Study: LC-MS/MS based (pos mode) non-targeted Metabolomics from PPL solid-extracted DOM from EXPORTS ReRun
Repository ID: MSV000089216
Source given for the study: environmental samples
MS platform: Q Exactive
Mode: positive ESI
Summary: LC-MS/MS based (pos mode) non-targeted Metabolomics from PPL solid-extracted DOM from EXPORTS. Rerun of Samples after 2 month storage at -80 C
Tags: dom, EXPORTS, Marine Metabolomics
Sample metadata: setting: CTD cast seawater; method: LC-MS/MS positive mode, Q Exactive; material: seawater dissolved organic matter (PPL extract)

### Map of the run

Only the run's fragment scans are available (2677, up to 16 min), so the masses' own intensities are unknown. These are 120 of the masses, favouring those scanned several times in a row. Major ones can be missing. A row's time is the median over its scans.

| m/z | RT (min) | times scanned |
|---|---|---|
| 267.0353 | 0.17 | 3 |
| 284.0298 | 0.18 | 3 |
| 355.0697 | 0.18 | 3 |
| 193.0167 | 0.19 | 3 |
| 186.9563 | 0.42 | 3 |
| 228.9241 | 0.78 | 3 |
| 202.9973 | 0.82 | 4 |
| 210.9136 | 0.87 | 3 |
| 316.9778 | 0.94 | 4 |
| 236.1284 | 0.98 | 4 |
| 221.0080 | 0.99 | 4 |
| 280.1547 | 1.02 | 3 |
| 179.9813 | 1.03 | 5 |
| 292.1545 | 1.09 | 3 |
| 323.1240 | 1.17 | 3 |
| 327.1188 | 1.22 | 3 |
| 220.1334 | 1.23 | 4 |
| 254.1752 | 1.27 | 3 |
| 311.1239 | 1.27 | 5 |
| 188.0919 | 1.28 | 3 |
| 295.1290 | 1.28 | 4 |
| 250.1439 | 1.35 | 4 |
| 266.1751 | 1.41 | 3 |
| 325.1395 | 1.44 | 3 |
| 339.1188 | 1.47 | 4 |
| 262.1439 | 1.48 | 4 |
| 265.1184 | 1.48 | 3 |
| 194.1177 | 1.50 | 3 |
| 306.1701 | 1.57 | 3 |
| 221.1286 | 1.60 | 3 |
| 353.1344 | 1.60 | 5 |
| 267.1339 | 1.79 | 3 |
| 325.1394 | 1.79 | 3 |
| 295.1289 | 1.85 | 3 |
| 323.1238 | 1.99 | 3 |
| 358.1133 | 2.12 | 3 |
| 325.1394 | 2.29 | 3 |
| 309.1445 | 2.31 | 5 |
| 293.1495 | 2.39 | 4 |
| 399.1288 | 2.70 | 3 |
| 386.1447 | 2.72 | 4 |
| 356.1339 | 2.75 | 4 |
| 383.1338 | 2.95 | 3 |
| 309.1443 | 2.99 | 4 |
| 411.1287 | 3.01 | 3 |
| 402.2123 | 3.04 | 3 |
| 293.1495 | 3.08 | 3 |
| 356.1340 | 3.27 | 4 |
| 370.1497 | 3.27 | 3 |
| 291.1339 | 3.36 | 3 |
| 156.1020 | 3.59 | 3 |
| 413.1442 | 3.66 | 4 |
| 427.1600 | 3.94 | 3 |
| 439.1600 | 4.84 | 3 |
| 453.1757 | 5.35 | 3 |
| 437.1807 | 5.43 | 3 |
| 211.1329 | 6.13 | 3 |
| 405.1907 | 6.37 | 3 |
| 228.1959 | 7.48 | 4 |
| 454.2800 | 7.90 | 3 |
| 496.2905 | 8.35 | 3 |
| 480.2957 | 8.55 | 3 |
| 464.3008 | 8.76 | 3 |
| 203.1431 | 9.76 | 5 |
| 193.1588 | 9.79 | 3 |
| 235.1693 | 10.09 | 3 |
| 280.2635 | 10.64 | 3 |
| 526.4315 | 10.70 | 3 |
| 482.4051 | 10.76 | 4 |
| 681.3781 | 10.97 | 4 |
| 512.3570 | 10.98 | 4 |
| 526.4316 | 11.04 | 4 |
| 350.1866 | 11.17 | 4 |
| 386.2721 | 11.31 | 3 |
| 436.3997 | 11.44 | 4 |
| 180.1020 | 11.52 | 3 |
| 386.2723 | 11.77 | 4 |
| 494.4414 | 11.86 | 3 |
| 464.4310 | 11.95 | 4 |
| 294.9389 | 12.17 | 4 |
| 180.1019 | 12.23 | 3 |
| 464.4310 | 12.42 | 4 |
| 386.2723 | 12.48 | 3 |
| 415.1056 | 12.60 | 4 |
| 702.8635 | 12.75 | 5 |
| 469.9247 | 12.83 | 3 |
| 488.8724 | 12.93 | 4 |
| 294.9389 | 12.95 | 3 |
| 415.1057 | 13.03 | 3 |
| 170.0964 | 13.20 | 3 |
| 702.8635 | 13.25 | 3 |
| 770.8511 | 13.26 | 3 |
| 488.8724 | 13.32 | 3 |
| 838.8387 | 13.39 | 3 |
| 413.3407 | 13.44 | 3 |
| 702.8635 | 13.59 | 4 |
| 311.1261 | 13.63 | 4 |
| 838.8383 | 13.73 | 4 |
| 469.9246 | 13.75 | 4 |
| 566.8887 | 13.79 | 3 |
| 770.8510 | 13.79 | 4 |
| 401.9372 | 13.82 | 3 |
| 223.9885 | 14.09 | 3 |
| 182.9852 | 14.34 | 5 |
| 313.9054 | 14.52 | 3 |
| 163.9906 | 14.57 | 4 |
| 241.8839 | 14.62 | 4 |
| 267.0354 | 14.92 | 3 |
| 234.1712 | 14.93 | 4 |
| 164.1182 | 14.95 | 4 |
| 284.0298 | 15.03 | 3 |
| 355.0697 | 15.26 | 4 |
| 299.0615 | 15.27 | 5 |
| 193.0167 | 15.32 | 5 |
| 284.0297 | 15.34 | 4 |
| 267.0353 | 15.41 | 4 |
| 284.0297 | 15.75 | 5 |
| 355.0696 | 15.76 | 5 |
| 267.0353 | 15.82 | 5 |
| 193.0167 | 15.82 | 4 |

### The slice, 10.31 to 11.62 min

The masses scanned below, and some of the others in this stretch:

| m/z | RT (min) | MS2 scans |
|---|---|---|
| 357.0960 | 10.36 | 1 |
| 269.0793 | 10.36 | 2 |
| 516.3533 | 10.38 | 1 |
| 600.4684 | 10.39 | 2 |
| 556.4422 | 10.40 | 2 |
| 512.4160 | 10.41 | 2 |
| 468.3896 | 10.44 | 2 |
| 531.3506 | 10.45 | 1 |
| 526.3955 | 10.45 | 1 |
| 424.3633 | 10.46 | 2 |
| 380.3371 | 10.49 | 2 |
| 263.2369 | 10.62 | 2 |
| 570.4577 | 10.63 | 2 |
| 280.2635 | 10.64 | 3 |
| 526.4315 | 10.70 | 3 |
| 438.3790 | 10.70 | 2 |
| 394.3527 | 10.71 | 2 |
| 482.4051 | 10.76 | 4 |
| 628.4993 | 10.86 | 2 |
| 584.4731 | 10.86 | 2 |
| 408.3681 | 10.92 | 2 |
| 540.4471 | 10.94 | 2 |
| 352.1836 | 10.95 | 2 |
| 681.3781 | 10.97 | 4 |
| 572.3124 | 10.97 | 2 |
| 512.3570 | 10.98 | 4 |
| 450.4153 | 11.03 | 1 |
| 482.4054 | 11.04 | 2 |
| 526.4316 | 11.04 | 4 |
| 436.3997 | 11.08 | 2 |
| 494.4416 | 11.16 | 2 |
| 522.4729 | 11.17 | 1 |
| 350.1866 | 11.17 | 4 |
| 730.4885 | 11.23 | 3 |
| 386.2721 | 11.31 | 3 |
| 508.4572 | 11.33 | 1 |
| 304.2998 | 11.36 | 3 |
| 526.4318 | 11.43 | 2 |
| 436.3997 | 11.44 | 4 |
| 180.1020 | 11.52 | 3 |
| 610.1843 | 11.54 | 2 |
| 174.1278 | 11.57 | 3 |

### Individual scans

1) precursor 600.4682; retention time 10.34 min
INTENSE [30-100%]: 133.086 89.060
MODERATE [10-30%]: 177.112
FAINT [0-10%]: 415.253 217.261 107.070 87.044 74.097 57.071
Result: Likely Polidocanol, CCCCCCCCCCCCOCCOCCOCCOCCOCCOCCOCCOCCOCCO or a close isomer (C30H62O10, [M+NH4]+). Class: Organooxygen compounds.
Peak assignments:
87.044 = C4H7O2+
89.060 = C4H9O2+
133.086 = C6H13O3+
177.112 = C8H17O4+

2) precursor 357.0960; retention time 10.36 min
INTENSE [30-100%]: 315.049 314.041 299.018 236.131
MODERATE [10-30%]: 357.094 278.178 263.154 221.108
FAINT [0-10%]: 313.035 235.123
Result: Best ion formula, uncertain: C19H22BrN2+.
Peak assignments:
221.108 = C15H13N2+
235.123 = C16H15N2+
236.131 = C16H16N2+•
263.154 = C18H19N2+
278.178 = C19H22N2+•
299.018 = C15H12BrN2+
357.094 = C19H22BrN2+ precursor

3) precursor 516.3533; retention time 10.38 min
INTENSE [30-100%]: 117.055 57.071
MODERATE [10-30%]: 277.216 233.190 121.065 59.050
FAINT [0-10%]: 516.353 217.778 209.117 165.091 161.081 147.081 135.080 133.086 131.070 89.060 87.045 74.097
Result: Ion C27H50NO8+, likely [M+NH4]+ of C27H46O8; structure open. Class: Benzene and substituted derivatives.
Peak assignments:
57.071 = C4H9+
59.050 = C3H7O+
87.045 = C4H7O2+
117.055 = C5H9O3+
121.065 = C8H9O+
147.081 = C10H11O+
161.081 = C7H13O4+
165.091 = C10H13O2+
233.190 = C16H25O+
516.353 = C27H50NO8+ precursor
Structure candidates for C27H46O8 [M+NH4]+, most likely first:
COC(=O)COCCOCCOCCOCCOCCOc1ccc(C(C)(C)CC(C)(C)C)cc1 (in silico) (0.23)
not listed (0.77)

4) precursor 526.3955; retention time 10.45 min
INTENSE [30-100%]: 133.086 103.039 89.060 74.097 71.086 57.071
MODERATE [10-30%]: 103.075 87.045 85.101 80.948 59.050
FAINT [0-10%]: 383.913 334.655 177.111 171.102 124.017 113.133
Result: Ion formula C26H56NO9+; adduct and structure open. Class: Carboxylic acids and derivatives.
Peak assignments:
57.071 = C4H9+
59.050 = C3H7O+
71.086 = C5H11+
85.101 = C6H13+
87.045 = C4H7O2+
89.060 = C4H9O2+
103.039 = C4H7O3+
103.075 = C5H11O2+
113.133 = C8H17+
133.086 = C6H13O3+
171.102 = C9H15O3+

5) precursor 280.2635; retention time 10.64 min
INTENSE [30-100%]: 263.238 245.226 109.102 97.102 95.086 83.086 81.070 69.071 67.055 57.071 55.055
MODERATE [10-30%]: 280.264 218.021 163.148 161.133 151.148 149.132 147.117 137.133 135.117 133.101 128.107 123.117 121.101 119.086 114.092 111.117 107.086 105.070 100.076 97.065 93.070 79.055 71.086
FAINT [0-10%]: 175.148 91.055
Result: Tentatively the lipid FA 18:2 amide (C18H33NO, [M+H]+).
Peak assignments:
55.055 = C4H7+
57.071 = C4H9+
67.055 = C5H7+
69.071 = C5H9+
71.086 = C5H11+
79.055 = C6H7+
81.070 = C6H9+
83.086 = C6H11+
91.055 = C7H7+
93.070 = C7H9+
95.086 = C7H11+
97.065 = C6H9O+
97.102 = C7H13+
100.076 = C5H10NO+
105.070 = C8H9+
107.086 = C8H11+
109.102 = C8H13+
111.117 = C8H15+
114.092 = C6H12NO+
119.086 = C9H11+
121.101 = C9H13+
123.117 = C9H15+
128.107 = C7H14NO+
133.101 = C10H13+
135.117 = C10H15+
137.133 = C10H17+
147.117 = C11H15+
149.132 = C11H17+
151.148 = C11H19+
163.148 = C12H19+
245.226 = C18H29+
263.238 = C18H31O+
280.264 = C18H34NO+ precursor

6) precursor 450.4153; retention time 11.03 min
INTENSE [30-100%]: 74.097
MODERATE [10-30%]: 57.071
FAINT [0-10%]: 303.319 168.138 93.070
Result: Fragments with one fitting formula: 168.138 C10H18NO+, 74.097 C4H12N+, 57.071 C4H9+. No formula scored well. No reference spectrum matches.

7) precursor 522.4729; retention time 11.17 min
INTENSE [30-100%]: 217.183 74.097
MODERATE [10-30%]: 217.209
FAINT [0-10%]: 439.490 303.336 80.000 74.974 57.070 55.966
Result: Fragments with one fitting formula: 74.097 C4H12N+, 57.070 C4H9+. No formula scored well. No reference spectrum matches.

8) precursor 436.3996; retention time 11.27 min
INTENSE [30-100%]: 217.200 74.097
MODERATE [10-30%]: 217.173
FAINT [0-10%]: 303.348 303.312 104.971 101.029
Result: Ion formula C24H54NO5+; adduct and structure open. Class: Organooxygen compounds. This scan alone may not settle the call.

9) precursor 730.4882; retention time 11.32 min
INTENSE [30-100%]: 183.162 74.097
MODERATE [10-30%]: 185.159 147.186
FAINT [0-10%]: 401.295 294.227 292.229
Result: Fragments with one fitting formula: 74.097 C4H12N+. Tentative formulas, best first: C42H68NO9+ 0.35. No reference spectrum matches.

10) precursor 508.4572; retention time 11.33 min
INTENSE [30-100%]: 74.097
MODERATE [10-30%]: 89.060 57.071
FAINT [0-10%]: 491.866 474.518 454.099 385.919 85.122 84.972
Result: Fragments with one fitting formula: 89.060 C4H9O2+, 74.097 C4H12N+. No formula scored well. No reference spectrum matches.

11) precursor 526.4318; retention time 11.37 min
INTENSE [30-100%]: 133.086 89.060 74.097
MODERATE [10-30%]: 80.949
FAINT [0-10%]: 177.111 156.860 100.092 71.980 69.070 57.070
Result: Best ion formula, uncertain: C27H60NO8+. Class: Organooxygen compounds.
Peak assignments:
57.070 = C4H9+
69.070 = C5H9+

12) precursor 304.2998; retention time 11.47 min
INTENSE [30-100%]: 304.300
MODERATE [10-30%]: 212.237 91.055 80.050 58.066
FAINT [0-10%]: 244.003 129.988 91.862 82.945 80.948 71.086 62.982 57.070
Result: Likely Benzododecinium, CCCCCCCCCCCC[N+](C)(C)Cc1ccccc1 or a close isomer (C21H38N, [M]+).
Peak assignments:
57.070 = C4H9+
58.066 = C3H8N+
71.086 = C5H11+
80.050 = C5H6N+
91.055 = C7H7+
212.237 = C14H30N+
304.300 = C21H38N+ precursor

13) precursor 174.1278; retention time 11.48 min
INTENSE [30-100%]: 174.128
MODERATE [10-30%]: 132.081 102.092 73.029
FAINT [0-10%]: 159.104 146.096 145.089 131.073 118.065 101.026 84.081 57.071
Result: Likely 2,2,4-Trimethyl-1,2-dihydroquinoline, CC1=CC(C)(C)Nc2ccccc21 (C12H15N, [M+H]+). Class: Quinolines and derivatives.
Peak assignments:
57.071 = C4H9+
84.081 = C5H10N+
118.065 = C8H8N+
132.081 = C9H10N+
145.089 = C10H11N+•
146.096 = C10H12N+
159.104 = C11H13N+•
174.128 = C12H16N+ precursor
Structure candidates for C12H15N [M+H]+, most likely first:
2,2,4-Trimethyl-1,2-dihydroquinoline, CC1=CC(C)(C)Nc2ccccc21 (0.75)
not listed (0.25)

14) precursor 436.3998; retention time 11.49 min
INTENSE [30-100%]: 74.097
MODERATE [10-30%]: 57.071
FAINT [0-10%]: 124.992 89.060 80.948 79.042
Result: Ion formula C24H54NO5+; adduct and structure open. Class: Organooxygen compounds. This scan alone may not settle the call.
Peak assignments:
57.071 = C4H9+

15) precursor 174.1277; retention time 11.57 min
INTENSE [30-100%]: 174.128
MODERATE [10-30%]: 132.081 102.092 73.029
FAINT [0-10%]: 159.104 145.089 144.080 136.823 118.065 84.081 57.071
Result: Likely 2,2,4-Trimethyl-1,2-dihydroquinoline, CC1=CC(C)(C)Nc2ccccc21 (C12H15N, [M+H]+). Class: Quinolines and derivatives.
Peak assignments:
57.071 = C4H9+
84.081 = C5H10N+
118.065 = C8H8N+
132.081 = C9H10N+
144.080 = C10H10N+
145.089 = C10H11N+•
159.104 = C11H13N+•
174.128 = C12H16N+ precursor
Structure candidates for C12H15N [M+H]+, most likely first:
2,2,4-Trimethyl-1,2-dihydroquinoline, CC1=CC(C)(C)Nc2ccccc21 (0.76)
not listed (0.24)

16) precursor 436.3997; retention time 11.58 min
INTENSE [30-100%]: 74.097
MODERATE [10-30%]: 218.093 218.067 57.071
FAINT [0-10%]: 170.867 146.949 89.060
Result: Best ion formula, uncertain: C24H54NO5+. Class: Organooxygen compounds.
Peak assignments:
57.071 = C4H9+

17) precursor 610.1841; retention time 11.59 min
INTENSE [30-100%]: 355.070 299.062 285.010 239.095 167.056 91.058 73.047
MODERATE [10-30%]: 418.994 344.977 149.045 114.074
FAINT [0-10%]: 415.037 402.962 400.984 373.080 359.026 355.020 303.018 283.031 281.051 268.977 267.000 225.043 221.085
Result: Reads as siloxane background ion.

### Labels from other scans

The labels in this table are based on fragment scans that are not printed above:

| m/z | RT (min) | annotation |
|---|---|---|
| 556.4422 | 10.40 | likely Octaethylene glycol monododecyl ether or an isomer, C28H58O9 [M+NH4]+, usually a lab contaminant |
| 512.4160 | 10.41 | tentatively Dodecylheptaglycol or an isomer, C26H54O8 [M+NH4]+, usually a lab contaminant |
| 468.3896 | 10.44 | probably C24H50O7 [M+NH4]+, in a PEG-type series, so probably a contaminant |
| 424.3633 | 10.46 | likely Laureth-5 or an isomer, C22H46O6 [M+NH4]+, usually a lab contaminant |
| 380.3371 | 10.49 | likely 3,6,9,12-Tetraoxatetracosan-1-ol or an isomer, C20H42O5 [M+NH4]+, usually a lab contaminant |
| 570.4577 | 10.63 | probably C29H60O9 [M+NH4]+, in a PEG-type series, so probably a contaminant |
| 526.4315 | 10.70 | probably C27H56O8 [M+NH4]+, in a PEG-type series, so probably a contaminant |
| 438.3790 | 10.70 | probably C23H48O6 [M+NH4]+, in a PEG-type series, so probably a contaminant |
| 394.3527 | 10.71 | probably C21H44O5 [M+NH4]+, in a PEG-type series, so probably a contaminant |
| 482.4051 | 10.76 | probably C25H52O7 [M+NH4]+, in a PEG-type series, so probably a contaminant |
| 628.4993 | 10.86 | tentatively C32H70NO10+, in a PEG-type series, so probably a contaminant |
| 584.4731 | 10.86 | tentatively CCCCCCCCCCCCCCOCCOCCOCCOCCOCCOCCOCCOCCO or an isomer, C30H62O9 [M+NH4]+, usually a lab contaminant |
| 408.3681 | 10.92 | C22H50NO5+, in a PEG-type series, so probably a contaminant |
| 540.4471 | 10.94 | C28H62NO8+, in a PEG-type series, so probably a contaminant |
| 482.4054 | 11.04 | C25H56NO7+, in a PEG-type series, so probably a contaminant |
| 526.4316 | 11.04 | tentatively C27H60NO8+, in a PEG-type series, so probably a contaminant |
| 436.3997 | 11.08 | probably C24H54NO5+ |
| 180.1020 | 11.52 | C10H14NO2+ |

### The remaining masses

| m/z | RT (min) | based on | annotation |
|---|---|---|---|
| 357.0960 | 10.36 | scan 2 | tentatively C19H22BrN2+ |
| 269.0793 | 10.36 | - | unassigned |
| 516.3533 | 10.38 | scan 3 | probably C27H46O8 [M+NH4]+ |
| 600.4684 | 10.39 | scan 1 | likely Polidocanol or an isomer, C30H62O10 [M+NH4]+, usually a lab contaminant |
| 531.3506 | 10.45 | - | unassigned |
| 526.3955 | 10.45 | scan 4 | C26H56NO9+ |
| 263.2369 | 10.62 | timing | probably [M+H-NH3]+ of the molecule that gives 280.2635 (tentatively FA 18:2 amide) |
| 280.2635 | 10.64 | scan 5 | tentatively FA 18:2 amide, C18H33NO [M+H]+ |
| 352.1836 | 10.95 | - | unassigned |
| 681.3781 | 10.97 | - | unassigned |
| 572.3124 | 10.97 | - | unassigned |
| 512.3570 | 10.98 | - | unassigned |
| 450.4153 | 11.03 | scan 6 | unassigned |
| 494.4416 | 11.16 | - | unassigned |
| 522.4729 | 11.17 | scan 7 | unassigned |
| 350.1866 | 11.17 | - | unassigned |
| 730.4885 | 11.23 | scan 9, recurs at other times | unassigned (perhaps background, or a peak's tail) |
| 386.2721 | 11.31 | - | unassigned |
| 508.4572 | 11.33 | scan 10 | unassigned |
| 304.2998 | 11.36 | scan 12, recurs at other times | likely Benzododecinium or an isomer, C21H38N [M]+, usually a lab contaminant (perhaps background, or a peak's tail) |
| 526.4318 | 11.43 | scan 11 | tentatively C27H60NO8+, in a PEG-type series, so probably a contaminant |
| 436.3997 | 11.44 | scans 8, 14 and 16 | probably C24H54NO5+ |
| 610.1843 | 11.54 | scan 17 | probably a siloxane background ion |
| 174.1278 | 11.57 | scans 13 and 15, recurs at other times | likely 2,2,4-Trimethyl-1,2-dihydroquinoline, C12H15N [M+H]+, usually a lab contaminant (perhaps background, or a peak's tail) |

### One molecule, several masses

- At 10.64 min, 2 masses probably come from one molecule, tentatively FA 18:2 amide (C18H33NO): 280.2635 [M+H]+ and 263.2369 [M+H-NH3]+.